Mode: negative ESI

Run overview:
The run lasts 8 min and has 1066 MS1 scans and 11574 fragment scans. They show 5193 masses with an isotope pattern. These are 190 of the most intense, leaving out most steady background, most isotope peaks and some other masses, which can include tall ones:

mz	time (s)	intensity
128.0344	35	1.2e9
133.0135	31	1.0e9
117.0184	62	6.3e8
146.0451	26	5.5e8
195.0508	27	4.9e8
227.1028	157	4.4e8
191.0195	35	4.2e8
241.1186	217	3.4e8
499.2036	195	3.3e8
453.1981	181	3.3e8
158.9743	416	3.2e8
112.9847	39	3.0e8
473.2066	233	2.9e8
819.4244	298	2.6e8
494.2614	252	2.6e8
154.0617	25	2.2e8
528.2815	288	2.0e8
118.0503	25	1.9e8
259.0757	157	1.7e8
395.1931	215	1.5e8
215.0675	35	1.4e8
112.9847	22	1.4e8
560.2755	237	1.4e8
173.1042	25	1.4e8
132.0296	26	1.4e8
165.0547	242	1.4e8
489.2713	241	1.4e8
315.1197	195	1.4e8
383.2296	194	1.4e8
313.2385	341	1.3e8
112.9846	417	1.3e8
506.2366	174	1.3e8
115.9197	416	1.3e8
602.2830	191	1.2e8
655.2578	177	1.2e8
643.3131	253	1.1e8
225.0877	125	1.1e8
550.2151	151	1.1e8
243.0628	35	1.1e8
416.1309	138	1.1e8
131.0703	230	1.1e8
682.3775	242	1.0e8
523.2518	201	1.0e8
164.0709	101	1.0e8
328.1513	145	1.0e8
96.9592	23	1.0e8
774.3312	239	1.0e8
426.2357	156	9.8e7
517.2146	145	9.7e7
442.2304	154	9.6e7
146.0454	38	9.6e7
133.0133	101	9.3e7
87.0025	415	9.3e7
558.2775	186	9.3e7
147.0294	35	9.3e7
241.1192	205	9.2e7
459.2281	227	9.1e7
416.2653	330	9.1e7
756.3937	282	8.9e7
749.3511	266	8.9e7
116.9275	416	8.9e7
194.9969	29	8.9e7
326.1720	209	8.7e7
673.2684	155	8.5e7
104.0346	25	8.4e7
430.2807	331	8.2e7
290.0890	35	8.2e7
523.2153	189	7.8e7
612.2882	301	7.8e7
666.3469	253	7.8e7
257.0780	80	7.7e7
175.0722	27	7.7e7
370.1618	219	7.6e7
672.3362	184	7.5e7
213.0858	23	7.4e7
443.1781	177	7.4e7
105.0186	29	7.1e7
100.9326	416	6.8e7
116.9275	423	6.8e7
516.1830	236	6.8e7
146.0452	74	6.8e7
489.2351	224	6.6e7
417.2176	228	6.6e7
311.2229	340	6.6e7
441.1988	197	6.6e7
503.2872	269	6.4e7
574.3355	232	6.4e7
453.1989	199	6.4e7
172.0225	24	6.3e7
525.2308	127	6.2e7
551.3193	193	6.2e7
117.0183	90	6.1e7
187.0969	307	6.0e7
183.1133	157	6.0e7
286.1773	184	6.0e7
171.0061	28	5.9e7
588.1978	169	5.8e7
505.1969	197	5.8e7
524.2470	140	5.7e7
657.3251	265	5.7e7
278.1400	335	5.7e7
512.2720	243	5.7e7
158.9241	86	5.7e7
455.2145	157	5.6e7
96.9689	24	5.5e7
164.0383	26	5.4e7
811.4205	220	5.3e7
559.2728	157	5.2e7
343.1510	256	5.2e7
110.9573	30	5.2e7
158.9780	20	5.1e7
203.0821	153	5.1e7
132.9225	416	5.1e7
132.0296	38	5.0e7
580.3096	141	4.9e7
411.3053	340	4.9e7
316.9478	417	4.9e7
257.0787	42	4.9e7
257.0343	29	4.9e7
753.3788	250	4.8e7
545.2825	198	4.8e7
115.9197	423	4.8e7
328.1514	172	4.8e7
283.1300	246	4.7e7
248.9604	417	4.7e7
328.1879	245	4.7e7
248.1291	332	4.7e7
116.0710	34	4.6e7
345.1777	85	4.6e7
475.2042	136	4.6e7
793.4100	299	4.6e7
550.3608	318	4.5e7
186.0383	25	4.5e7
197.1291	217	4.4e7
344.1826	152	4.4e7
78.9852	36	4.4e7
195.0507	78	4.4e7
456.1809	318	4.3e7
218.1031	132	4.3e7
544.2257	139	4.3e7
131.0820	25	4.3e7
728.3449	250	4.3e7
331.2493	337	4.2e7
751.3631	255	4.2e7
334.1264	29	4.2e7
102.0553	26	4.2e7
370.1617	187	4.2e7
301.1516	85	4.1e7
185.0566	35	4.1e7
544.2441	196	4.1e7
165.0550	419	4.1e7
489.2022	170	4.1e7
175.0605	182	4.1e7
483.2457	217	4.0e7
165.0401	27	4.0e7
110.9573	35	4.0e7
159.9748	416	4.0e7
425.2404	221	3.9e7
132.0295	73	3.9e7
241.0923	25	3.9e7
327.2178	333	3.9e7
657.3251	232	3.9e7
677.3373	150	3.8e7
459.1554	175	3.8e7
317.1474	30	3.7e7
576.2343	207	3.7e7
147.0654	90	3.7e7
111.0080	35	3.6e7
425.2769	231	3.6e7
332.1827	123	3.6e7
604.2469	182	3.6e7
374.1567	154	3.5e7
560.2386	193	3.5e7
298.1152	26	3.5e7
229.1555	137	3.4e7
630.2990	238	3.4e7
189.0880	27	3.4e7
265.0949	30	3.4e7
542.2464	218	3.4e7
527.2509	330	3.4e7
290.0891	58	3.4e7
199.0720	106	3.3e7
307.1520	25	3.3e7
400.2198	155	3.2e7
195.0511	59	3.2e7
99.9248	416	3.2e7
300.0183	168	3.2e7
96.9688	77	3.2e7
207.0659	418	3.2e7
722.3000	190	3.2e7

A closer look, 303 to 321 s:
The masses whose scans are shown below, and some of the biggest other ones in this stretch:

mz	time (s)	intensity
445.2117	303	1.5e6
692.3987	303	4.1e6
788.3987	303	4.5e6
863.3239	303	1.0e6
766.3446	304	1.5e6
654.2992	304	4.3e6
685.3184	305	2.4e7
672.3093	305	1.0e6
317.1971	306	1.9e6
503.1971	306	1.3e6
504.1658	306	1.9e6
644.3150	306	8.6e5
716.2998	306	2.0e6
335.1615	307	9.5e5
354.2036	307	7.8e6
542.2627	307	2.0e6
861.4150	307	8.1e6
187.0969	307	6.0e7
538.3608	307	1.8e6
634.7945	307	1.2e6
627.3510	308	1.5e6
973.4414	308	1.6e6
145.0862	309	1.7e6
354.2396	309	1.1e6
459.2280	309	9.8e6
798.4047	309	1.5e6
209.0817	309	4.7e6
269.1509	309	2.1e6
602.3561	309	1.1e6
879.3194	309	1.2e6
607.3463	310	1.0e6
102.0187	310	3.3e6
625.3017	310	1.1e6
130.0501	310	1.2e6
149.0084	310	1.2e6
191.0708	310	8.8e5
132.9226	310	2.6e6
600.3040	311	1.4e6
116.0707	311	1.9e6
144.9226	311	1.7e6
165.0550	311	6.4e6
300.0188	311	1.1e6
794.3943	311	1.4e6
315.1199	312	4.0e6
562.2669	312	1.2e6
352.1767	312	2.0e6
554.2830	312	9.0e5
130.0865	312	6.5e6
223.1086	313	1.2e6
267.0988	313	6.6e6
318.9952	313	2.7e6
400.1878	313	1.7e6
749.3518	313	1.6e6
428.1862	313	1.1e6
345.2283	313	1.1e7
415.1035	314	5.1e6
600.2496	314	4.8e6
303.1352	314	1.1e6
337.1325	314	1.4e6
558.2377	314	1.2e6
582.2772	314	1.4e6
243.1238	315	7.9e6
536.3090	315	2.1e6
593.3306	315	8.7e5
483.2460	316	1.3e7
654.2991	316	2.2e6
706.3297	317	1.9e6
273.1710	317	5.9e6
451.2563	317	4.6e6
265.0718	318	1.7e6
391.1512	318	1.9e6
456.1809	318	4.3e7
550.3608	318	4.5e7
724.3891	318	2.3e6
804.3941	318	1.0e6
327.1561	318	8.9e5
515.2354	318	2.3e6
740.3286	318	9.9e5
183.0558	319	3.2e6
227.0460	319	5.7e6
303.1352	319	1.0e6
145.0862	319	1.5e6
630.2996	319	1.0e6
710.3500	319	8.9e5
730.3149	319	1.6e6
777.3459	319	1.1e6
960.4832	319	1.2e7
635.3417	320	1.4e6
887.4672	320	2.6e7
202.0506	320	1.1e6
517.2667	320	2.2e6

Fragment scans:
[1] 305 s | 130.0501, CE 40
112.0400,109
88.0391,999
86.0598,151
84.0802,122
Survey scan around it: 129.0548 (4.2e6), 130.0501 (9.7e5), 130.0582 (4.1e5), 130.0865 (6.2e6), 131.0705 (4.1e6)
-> C5H8NO3-; most likely C5H9NO3 as [M-H]-. No structure assigned. (p = 0.97). Class: Carboxylic acids and derivatives.
Annotated peaks: m/z 86.0598 C4H8NO- (CO2 lost) | m/z 88.0391 C3H6NO2- (C2H2O lost) | m/z 112.0400 C5H6NO2- (H2O lost)
Candidates for C5H9NO3 [M-H]-, with the chance of each: N-acetylalanine, CC(=O)NC(C)C(=O)O 0.11 | 4-hydroxyproline, O=C(O)C1CC(O)CN1 0.04 | other 0.85

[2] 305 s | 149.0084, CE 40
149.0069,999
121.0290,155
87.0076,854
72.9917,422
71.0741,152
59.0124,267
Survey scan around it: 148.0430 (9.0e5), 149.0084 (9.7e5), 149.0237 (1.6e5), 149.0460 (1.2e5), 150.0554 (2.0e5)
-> Ion formula C4H5O6-; adduct and structure open. (p = 1.00). Class: Organooxygen compounds.
Annotated peaks: m/z 59.0124 C2H3O2- (C2H2O4 lost) | m/z 72.9917 C2HO3- (C2H4O3 lost) | m/z 87.0076 C3H3O3- (CH2O3 lost) | m/z 149.0069 C4H5O6- precursor

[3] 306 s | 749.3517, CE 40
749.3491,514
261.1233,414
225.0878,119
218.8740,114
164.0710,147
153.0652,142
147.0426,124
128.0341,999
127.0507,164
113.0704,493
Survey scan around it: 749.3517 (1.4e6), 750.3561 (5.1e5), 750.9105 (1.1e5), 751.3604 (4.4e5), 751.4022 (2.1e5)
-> C38H49N6O10-; most likely C38H50N6O10 as [M-H]-. No structure assigned. (p = 0.95). Class: Carboxylic acids and derivatives.
Annotated peaks: m/z 113.0704 C5H9N2O- | m/z 127.0507 C5H7N2O2- | m/z 128.0341 C5H6NO3- | m/z 153.0652 C7H9N2O2- | m/z 164.0710 C9H10NO2- | m/z 261.1233 C14H17N2O3- | m/z 749.3491 C38H49N6O10- precursor
Candidates for C38H50N6O10 [M-H]-, with the chance of each: CC(C)C(NC(=O)C1CCCN1C(=O)C(N)Cc1ccc(O)cc1)C(=O)NC(CCC(=O)O)C(=O)N1CCCC1C(=O)NC(Cc1ccccc1)C(=O)O 0.44 | CC(C)C(NC(=O)C(N)Cc1ccc(O)cc1)C(=O)N1CCCC1C(=O)NC(CCC(=O)O)C(=O)N1CCCC1C(=O)NC(Cc1ccccc1)C(=O)O 0.13 | other 0.43

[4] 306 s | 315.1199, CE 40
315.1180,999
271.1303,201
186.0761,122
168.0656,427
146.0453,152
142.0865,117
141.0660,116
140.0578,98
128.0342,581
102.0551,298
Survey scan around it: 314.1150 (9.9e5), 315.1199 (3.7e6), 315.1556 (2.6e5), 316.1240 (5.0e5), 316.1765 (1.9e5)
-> Ion formula C13H19N2O7-; adduct and structure open. (p = 1.00). Class: Carboxylic acids and derivatives.
Annotated peaks: m/z 102.0551 C4H8NO2- | m/z 128.0342 C5H6NO3- | m/z 141.0660 C6H9N2O2- | m/z 142.0865 C7H12NO2- | m/z 146.0453 C5H8NO4- | m/z 168.0656 C8H10NO3- | m/z 186.0761 C8H12NO4- | m/z 315.1180 C13H19N2O7- precursor

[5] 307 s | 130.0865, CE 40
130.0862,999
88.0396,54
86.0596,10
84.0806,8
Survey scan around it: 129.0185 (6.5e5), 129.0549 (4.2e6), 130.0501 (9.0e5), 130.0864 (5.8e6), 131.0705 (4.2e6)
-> Ion formula C6H12NO2-; adduct and structure open. (p = 1.00). Class: Carboxylic acids and derivatives.
Annotated peaks: m/z 84.0806 C5H10N- (CH2O2 lost) | m/z 86.0596 C4H8NO- (C2H4O lost) | m/z 88.0396 C3H6NO2- (C3H6 lost) | m/z 130.0862 C6H12NO2- precursor

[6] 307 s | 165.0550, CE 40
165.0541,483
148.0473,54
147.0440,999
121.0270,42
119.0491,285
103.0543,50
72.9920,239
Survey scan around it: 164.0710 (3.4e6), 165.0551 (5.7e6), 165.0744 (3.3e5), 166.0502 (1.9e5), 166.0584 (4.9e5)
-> Putatively 3-phenyllactic acid (C9H10O3, [M-H]-): O=C(O)C(O)Cc1ccccc1 Alternative with the same formula: Tropic acid (O=C(O)C(CO)c1ccccc1). Compound class: Phenylpropanoic acids.
Annotated peaks: m/z 72.9920 C2HO3- (C7H8 lost) | m/z 103.0543 C8H7- (CH2O3 lost) | m/z 119.0491 C8H7O- (CH2O2 lost) | m/z 147.0440 C9H7O2- (H2O lost) | m/z 165.0541 C9H9O3- precursor

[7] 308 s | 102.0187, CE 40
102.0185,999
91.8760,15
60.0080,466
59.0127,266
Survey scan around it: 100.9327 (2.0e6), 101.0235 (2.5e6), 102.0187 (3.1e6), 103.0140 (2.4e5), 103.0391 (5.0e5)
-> Best ion formula, uncertain: C3H4NO3-. (p = 0.83).
Annotated peaks: m/z 59.0127 C2H3O2- (HNCO lost) | m/z 60.0080 CH2NO2- (C2H2O lost) | m/z 102.0185 C3H4NO3- precursor

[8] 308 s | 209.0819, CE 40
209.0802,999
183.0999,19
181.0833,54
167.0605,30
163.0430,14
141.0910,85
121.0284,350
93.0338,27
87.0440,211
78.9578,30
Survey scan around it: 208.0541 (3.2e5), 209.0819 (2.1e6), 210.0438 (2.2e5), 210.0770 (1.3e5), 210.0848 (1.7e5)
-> Ion formula C11H13O4-; adduct and structure open. (p = 1.00).
Annotated peaks: m/z 87.0440 C4H7O2- | m/z 93.0338 C6H5O- | m/z 121.0284 C7H5O2- (C4H8O2 lost) | m/z 209.0802 C11H13O4- precursor

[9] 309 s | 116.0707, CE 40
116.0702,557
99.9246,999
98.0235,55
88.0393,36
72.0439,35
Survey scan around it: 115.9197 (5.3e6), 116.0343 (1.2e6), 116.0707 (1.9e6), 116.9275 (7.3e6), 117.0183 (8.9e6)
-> C5H10NO2-; most likely C5H11NO2 as [M-H]-. No structure assigned. The spectrum may be mixed.

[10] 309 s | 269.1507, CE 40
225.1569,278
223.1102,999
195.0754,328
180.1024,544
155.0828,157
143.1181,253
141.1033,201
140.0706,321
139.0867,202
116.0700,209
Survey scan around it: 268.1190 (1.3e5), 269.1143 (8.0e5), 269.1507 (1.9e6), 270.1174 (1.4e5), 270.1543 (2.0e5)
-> By mass alone: 141.1033 C7H13N2O-, 116.0700 C5H10NO2-.

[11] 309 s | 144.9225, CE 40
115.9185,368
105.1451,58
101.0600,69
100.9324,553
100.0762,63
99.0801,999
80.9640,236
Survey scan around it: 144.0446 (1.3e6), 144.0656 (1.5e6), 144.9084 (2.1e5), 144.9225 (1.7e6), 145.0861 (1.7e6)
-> Reads as inorganic or metal-containing ion. (p = 0.80) The spectrum may be mixed.

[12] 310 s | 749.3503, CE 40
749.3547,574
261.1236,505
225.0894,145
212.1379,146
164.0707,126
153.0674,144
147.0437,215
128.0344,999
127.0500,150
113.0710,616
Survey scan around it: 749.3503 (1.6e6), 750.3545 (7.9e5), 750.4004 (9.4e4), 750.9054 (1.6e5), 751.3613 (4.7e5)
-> By mass alone: 128.0344 C5H6NO3-, 113.0710 C5H9N2O-.

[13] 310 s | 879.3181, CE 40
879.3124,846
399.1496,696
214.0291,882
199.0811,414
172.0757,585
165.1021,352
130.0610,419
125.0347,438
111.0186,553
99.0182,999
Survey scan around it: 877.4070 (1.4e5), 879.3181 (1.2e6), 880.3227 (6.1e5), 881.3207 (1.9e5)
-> By mass alone: 99.0182 C3H3N2O2-.

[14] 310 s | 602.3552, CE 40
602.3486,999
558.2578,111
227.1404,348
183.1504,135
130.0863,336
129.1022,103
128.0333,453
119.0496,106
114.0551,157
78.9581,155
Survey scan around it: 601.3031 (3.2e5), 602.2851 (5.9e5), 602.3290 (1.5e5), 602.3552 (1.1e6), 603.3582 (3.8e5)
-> Best ion formula, uncertain: C31H48N5O7-. (p = 0.51).
Annotated peaks: m/z 114.0551 C5H8NO2- | m/z 119.0496 C8H7O- | m/z 128.0333 C5H6NO3- | m/z 129.1022 C6H13N2O- | m/z 130.0863 C6H12NO2- | m/z 602.3486 C31H48N5O7- precursor
Candidates for C31H49N5O7 [M-H]-, with the chance of each: CCC(C)C(NC(=O)C1CCCN1C(=O)C(NC(=O)C(Cc1ccc(O)cc1)NC(=O)C(N)CC(C)C)C(C)C)C(=O)O (in silico) 0.09 | CCC(C)C(NC(=O)C(N)Cc1ccc(O)cc1)C(=O)NC(C(=O)N1CCCC1C(=O)NC(CC(C)C)C(=O)O)C(C)C 0.04 | CCCC(N)C(=O)N1CCCC1C(=O)NC(Cc1ccc(O)cc1)C(=O)NC(C(=O)NC(CC(C)C)C(=O)O)C(C)CC 0.03 | other 0.84

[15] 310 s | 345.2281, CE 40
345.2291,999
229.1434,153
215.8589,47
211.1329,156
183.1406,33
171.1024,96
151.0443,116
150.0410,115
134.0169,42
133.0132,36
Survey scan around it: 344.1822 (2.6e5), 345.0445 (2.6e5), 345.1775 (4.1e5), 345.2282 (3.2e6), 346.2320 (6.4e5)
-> Not annotated.

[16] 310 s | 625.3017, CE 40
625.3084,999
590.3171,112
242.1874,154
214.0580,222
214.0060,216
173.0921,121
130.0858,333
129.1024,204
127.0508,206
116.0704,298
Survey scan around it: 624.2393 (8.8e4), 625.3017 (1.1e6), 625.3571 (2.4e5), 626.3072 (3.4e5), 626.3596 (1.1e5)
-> By mass alone: 116.0704 C5H10NO2-.

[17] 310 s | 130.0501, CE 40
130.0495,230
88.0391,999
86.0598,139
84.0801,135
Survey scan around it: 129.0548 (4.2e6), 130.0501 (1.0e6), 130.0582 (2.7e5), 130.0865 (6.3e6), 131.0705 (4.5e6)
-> [M-H]- of C5H9NO3; best candidate, uncertain: N-acetylalanine, CC(=O)NC(C)C(=O)O. (p = 0.65) Class: Carboxylic acids and derivatives. The spectrum may be mixed.
Annotated peaks: m/z 86.0598 C4H8NO- (CO2 lost) | m/z 88.0391 C3H6NO2- (C2H2O lost) | m/z 130.0495 C5H8NO3- precursor
Candidates for C5H9NO3 [M-H]-, with the chance of each: N-acetylalanine, CC(=O)NC(C)C(=O)O 0.65 | other 0.35

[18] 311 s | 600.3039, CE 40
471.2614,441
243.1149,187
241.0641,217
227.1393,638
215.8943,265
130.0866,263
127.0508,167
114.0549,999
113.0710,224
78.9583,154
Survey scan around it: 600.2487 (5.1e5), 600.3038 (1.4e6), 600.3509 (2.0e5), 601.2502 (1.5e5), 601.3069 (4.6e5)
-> Neutral losses: C5H7NO3 to 471.2614. By mass alone: 114.0549 C5H8NO2-, 113.0710 C5H9N2O-.

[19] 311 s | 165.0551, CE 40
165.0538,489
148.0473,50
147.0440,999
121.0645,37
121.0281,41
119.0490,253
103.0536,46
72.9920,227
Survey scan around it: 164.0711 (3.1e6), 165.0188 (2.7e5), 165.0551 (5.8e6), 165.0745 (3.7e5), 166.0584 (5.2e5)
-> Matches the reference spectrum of 3-phenyllactic acid. Formula C9H10O3, ion [M-H]-, structure O=C(O)C(O)Cc1ccccc1. Alternative with the same formula: Tropic acid (O=C(O)C(CO)c1ccccc1). Class: Phenylpropanoic acids.
Annotated peaks: m/z 72.9920 C2HO3- (C7H8 lost) | m/z 103.0536 C8H7- (CH2O3 lost) | m/z 119.0490 C8H7O- (CH2O2 lost) | m/z 147.0440 C9H7O2- (H2O lost) | m/z 165.0538 C9H9O3- precursor

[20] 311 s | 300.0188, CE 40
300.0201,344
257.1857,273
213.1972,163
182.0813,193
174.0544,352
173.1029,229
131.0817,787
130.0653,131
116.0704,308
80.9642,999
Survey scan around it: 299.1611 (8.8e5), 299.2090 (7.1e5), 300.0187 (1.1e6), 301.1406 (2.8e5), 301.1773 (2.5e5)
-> By mass alone: 130.0653 C9H8N-.

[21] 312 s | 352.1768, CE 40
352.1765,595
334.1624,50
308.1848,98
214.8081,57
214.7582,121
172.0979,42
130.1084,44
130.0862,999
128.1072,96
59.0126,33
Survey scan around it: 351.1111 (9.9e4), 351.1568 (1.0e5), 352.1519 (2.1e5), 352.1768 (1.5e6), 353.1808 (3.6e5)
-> Tentatively CCC(C)C(NC(=O)CC1CCC(=O)C1CC=CCC(=O)O)C(=O)O or a related isomer (C18H27NO6, [M-H]-). (p = 0.51). Class: Carboxylic acids and derivatives.
Annotated peaks: m/z 128.1072 C7H14NO- | m/z 130.0862 C6H12NO2- | m/z 172.0979 C8H14NO3- | m/z 308.1848 C17H26NO4- (CO2 lost) | m/z 334.1624 C18H24NO5- (H2O lost) | m/z 352.1765 C18H26NO6- precursor
Candidates for C18H27NO6 [M-H]-, with the chance of each: CCC(C)C(NC(=O)CC1CCC(=O)C1CC=CCC(=O)O)C(=O)O 0.37 | other 0.63

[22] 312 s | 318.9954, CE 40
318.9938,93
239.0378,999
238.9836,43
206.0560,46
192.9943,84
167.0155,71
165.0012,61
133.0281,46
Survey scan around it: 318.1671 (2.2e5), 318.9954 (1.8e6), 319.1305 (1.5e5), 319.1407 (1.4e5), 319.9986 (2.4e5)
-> Neutral losses: SO3 to 239.0378. Tentative formulas, best first: C11H11O7S2- 0.44; C11H13O5P2S- 0.09.

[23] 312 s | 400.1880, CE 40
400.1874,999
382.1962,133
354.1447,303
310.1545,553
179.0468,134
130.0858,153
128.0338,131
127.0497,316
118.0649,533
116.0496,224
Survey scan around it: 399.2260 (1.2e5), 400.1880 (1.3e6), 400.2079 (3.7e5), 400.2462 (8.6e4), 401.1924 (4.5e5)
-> Neutral losses: C2H6O to 354.1447. Tentative formulas, best first: C21H26N3O5- 0.59. If right, neutral C21H27N3O5, [M-H]-. If C21H26N3O5-: assigned ions: 354.1447 C19H20N3O4-, 310.1545 C18H20N3O2-, 130.0858 C6H12NO2-, 128.0338 C5H6NO3-, 127.0497 C5H7N2O2-, 118.0649 C8H8N-, 116.0496 C8H6N-.

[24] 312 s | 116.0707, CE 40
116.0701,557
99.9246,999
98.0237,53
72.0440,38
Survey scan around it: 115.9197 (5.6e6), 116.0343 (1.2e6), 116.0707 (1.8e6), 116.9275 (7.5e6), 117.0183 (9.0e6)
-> C5H10NO2-; most likely C5H11NO2 as [M-H]-. No structure assigned. The spectrum may be mixed.

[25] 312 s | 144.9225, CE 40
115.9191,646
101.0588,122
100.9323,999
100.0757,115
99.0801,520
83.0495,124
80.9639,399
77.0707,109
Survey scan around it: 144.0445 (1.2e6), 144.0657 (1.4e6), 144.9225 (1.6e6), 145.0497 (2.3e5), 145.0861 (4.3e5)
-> Reads as inorganic or metal-containing ion. (p = 0.80)

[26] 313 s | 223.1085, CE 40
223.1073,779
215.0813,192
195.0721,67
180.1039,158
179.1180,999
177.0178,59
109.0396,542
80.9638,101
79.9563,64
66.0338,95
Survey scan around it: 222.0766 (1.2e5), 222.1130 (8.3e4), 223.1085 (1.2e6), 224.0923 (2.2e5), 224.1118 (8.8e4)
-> C11H15N2O3-; most likely C11H16N2O3 as [M-H]-. No structure assigned. (p = 0.70).
Annotated peaks: m/z 66.0338 C4H4N- | m/z 109.0396 C5H5N2O- | m/z 179.1180 C10H15N2O- (CO2 lost) | m/z 223.1073 C11H15N2O3- precursor

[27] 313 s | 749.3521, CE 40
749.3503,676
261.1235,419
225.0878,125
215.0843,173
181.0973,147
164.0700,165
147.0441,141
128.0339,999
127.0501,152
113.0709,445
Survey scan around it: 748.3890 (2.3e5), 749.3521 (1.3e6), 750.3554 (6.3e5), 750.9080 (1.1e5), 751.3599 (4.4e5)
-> C38H49N6O10-; most likely C38H50N6O10 as [M-H]-. No structure assigned. (p = 0.94). Class: Carboxylic acids and derivatives.
Annotated peaks: m/z 113.0709 C5H9N2O- | m/z 127.0501 C5H7N2O2- | m/z 128.0339 C5H6NO3- | m/z 147.0441 C9H7O2- | m/z 164.0700 C9H10NO2- | m/z 181.0973 C9H13N2O2- | m/z 215.0843 C17H11- | m/z 261.1235 C14H17N2O3- | m/z 749.3503 C38H49N6O10- precursor
Candidates for C38H50N6O10 [M-H]-, with the chance of each: CC(C)C(NC(=O)C1CCCN1C(=O)C(N)Cc1ccc(O)cc1)C(=O)NC(CCC(=O)O)C(=O)N1CCCC1C(=O)NC(Cc1ccccc1)C(=O)O 0.44 | CC(C)C(NC(=O)C(N)Cc1ccc(O)cc1)C(=O)N1CCCC1C(=O)NC(CCC(=O)O)C(=O)N1CCCC1C(=O)NC(Cc1ccccc1)C(=O)O 0.13 | other 0.43

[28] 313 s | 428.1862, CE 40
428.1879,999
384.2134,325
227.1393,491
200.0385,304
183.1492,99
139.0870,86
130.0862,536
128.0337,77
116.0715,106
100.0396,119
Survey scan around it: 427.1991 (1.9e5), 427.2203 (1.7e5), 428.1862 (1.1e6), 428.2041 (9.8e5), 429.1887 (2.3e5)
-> By mass alone: 116.0715 C5H10NO2-, 100.0396 C4H6NO2-. Tentative formulas, best first: C19H30N3O6S- 0.09.

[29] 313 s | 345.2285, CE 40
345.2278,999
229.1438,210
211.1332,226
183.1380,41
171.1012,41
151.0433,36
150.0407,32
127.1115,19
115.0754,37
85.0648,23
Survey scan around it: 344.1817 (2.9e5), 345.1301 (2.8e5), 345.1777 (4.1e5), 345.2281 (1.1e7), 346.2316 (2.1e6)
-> Ion formula C18H33O6-; adduct and structure open. (p = 1.00). Class: Fatty Acyls.
Annotated peaks: m/z 85.0648 C5H9O- | m/z 115.0754 C6H11O2- | m/z 127.1115 C8H15O- | m/z 171.1012 C9H15O3- | m/z 183.1380 C11H19O2- | m/z 211.1332 C12H19O3- | m/z 229.1438 C12H21O4- | m/z 345.2278 C18H33O6- precursor

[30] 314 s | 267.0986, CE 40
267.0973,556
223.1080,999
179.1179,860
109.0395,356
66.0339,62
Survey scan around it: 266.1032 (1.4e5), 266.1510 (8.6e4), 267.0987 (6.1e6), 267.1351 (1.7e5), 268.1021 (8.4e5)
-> Ion formula C12H15N2O5-; adduct and structure open. (p = 0.93). Class: Carboxylic acids and derivatives.
Annotated peaks: m/z 66.0339 C4H4N- | m/z 109.0395 C5H5N2O- | m/z 179.1179 C10H15N2O- (C2O4 lost) | m/z 223.1080 C11H15N2O3- (CO2 lost) | m/z 267.0973 C12H15N2O5- precursor

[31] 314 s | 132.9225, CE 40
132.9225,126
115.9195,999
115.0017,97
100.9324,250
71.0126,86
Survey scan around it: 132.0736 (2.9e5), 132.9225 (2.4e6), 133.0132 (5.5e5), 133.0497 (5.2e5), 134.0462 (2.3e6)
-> No annotation.

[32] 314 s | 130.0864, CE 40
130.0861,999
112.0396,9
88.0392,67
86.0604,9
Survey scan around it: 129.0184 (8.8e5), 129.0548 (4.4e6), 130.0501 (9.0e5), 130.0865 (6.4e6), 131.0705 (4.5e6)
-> Ion formula C6H12NO2-; adduct and structure open. (p = 0.98). Class: Carboxylic acids and derivatives. A better scan would help confirm this.
Annotated peaks: m/z 86.0604 C4H8NO- (C2H4O lost) | m/z 88.0392 C3H6NO2- (C3H6 lost) | m/z 130.0861 C6H12NO2- precursor

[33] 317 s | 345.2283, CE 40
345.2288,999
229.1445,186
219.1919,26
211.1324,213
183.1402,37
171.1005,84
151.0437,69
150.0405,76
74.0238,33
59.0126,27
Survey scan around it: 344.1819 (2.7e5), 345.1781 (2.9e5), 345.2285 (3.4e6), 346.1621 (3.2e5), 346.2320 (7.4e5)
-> By mass alone: 74.0238 C2H4NO2-, 59.0126 C2H3O2-. Possible markers: 74.0238 (glycinate). Tentative formulas, best first: C19H29N4O2- 0.18.

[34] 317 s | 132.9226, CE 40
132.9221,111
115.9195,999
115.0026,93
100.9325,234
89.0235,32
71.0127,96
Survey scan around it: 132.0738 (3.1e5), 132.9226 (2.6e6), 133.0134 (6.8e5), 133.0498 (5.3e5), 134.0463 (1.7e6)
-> Not annotated.

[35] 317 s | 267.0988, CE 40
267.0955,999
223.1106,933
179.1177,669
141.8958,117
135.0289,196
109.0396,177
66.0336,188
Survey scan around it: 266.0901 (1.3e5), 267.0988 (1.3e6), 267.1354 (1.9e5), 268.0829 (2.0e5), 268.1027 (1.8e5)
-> Ion formula C12H15N2O5-; adduct and structure open. (p = 0.93). Class: Carboxylic acids and derivatives.
Annotated peaks: m/z 66.0336 C4H4N- | m/z 109.0396 C5H5N2O- | m/z 135.0289 C4H7O5- | m/z 179.1177 C10H15N2O- (C2O4 lost) | m/z 267.0955 C12H15N2O5- precursor

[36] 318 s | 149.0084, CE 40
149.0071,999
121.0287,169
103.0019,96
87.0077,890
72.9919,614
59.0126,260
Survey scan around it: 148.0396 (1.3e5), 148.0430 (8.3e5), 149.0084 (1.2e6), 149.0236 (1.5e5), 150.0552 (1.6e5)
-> Ion formula C4H5O6-; adduct and structure open. (p = 1.00). Class: Organooxygen compounds.
Annotated peaks: m/z 59.0126 C2H3O2- (C2H2O4 lost) | m/z 72.9919 C2HO3- (C2H4O3 lost) | m/z 87.0077 C3H3O3- (CH2O3 lost) | m/z 103.0019 C3H3O4- (CH2O2 lost) | m/z 149.0071 C4H5O6- precursor

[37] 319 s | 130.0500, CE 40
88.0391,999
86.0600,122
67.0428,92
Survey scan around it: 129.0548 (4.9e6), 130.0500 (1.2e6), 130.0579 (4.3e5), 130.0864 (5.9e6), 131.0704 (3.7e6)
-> C5H8NO3-; most likely C5H9NO3 as [M-H]-. No structure assigned. (p = 0.84) Class: Carboxylic acids and derivatives. The spectrum may be mixed.
Annotated peaks: m/z 86.0600 C4H8NO- (CO2 lost) | m/z 88.0391 C3H6NO2- (C2H2O lost)
Candidates for C5H9NO3 [M-H]-, with the chance of each: N-acetylalanine, CC(=O)NC(C)C(=O)O 0.36 | 2-(1-hydroxyethenylamino)propanoic acid, C=C(O)NC(C)C(=O)O 0.08 | 2-[acetyl(methyl)amino]acetic acid, CC(=O)N(C)CC(=O)O 0.08 | other 0.48

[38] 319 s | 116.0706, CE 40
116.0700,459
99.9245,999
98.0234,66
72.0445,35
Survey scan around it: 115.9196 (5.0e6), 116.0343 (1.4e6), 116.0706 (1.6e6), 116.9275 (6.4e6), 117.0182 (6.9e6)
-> C5H10NO2-; most likely C5H11NO2 as [M-H]-. No structure assigned. The spectrum may be mixed.

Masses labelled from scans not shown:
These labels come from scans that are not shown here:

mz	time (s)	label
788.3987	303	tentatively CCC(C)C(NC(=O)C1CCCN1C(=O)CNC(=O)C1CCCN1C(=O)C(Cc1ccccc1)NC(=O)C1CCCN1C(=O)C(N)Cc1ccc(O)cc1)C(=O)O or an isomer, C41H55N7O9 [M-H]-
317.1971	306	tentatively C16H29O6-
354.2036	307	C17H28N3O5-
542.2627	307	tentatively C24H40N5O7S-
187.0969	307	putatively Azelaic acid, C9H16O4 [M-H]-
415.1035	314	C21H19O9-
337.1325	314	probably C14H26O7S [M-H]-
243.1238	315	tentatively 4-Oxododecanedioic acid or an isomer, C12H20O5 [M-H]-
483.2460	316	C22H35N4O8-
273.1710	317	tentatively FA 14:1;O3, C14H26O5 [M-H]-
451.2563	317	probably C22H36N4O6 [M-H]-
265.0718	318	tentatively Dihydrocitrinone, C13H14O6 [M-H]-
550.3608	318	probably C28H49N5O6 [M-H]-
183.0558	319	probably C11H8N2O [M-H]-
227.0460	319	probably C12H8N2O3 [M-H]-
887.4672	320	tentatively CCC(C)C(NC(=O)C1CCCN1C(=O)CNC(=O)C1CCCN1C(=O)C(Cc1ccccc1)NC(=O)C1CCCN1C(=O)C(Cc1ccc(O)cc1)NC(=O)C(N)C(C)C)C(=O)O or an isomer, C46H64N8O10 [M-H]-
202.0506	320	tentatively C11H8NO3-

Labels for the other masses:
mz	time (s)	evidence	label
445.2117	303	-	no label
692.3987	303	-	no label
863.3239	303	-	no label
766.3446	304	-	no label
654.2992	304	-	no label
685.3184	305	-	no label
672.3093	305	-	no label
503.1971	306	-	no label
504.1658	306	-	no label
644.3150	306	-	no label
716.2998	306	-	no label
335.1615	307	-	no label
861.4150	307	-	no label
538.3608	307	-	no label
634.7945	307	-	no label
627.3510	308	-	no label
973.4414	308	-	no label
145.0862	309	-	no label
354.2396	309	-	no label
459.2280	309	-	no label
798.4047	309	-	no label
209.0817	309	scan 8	C11H13O4-
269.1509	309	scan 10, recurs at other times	no label (perhaps background, or a peak's tail)
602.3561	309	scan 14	tentatively C31H48N5O7-
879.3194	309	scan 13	no label
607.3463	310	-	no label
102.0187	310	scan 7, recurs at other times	tentatively C3H4NO3- (perhaps background, or a peak's tail)
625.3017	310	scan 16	no label
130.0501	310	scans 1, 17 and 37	tentatively N-acetylalanine, C5H9NO3 [M-H]- (the spectrum may be mixed)
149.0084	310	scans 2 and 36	C4H5O6-
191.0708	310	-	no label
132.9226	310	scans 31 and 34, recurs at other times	no label (perhaps background, or a peak's tail)
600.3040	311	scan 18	no label
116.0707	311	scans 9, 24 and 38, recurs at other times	probably C5H11NO2 [M-H]- (the spectrum may be mixed) (perhaps background, or a peak's tail)
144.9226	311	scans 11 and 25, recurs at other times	probably an inorganic or metal-containing ion (perhaps background, or a peak's tail)
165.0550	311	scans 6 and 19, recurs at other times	putatively 3-phenyllactic acid or an isomer, C9H10O3 [M-H]- (perhaps background, or a peak's tail)
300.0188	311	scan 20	no label
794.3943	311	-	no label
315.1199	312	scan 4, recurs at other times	C13H19N2O7- (perhaps background, or a peak's tail)
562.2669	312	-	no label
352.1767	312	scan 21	tentatively CCC(C)C(NC(=O)CC1CCC(=O)C1CC=CCC(=O)O)C(=O)O or an isomer, C18H27NO6 [M-H]-
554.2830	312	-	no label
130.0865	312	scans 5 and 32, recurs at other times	C6H12NO2- (perhaps background, or a peak's tail)
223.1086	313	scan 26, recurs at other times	probably C11H16N2O3 [M-H]- (perhaps background, or a peak's tail)
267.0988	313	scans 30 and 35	C12H15N2O5-
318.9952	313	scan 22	no label
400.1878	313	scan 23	no label
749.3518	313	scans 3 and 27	probably C38H50N6O10 [M-H]-
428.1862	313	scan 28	no label
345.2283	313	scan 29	C18H33O6-
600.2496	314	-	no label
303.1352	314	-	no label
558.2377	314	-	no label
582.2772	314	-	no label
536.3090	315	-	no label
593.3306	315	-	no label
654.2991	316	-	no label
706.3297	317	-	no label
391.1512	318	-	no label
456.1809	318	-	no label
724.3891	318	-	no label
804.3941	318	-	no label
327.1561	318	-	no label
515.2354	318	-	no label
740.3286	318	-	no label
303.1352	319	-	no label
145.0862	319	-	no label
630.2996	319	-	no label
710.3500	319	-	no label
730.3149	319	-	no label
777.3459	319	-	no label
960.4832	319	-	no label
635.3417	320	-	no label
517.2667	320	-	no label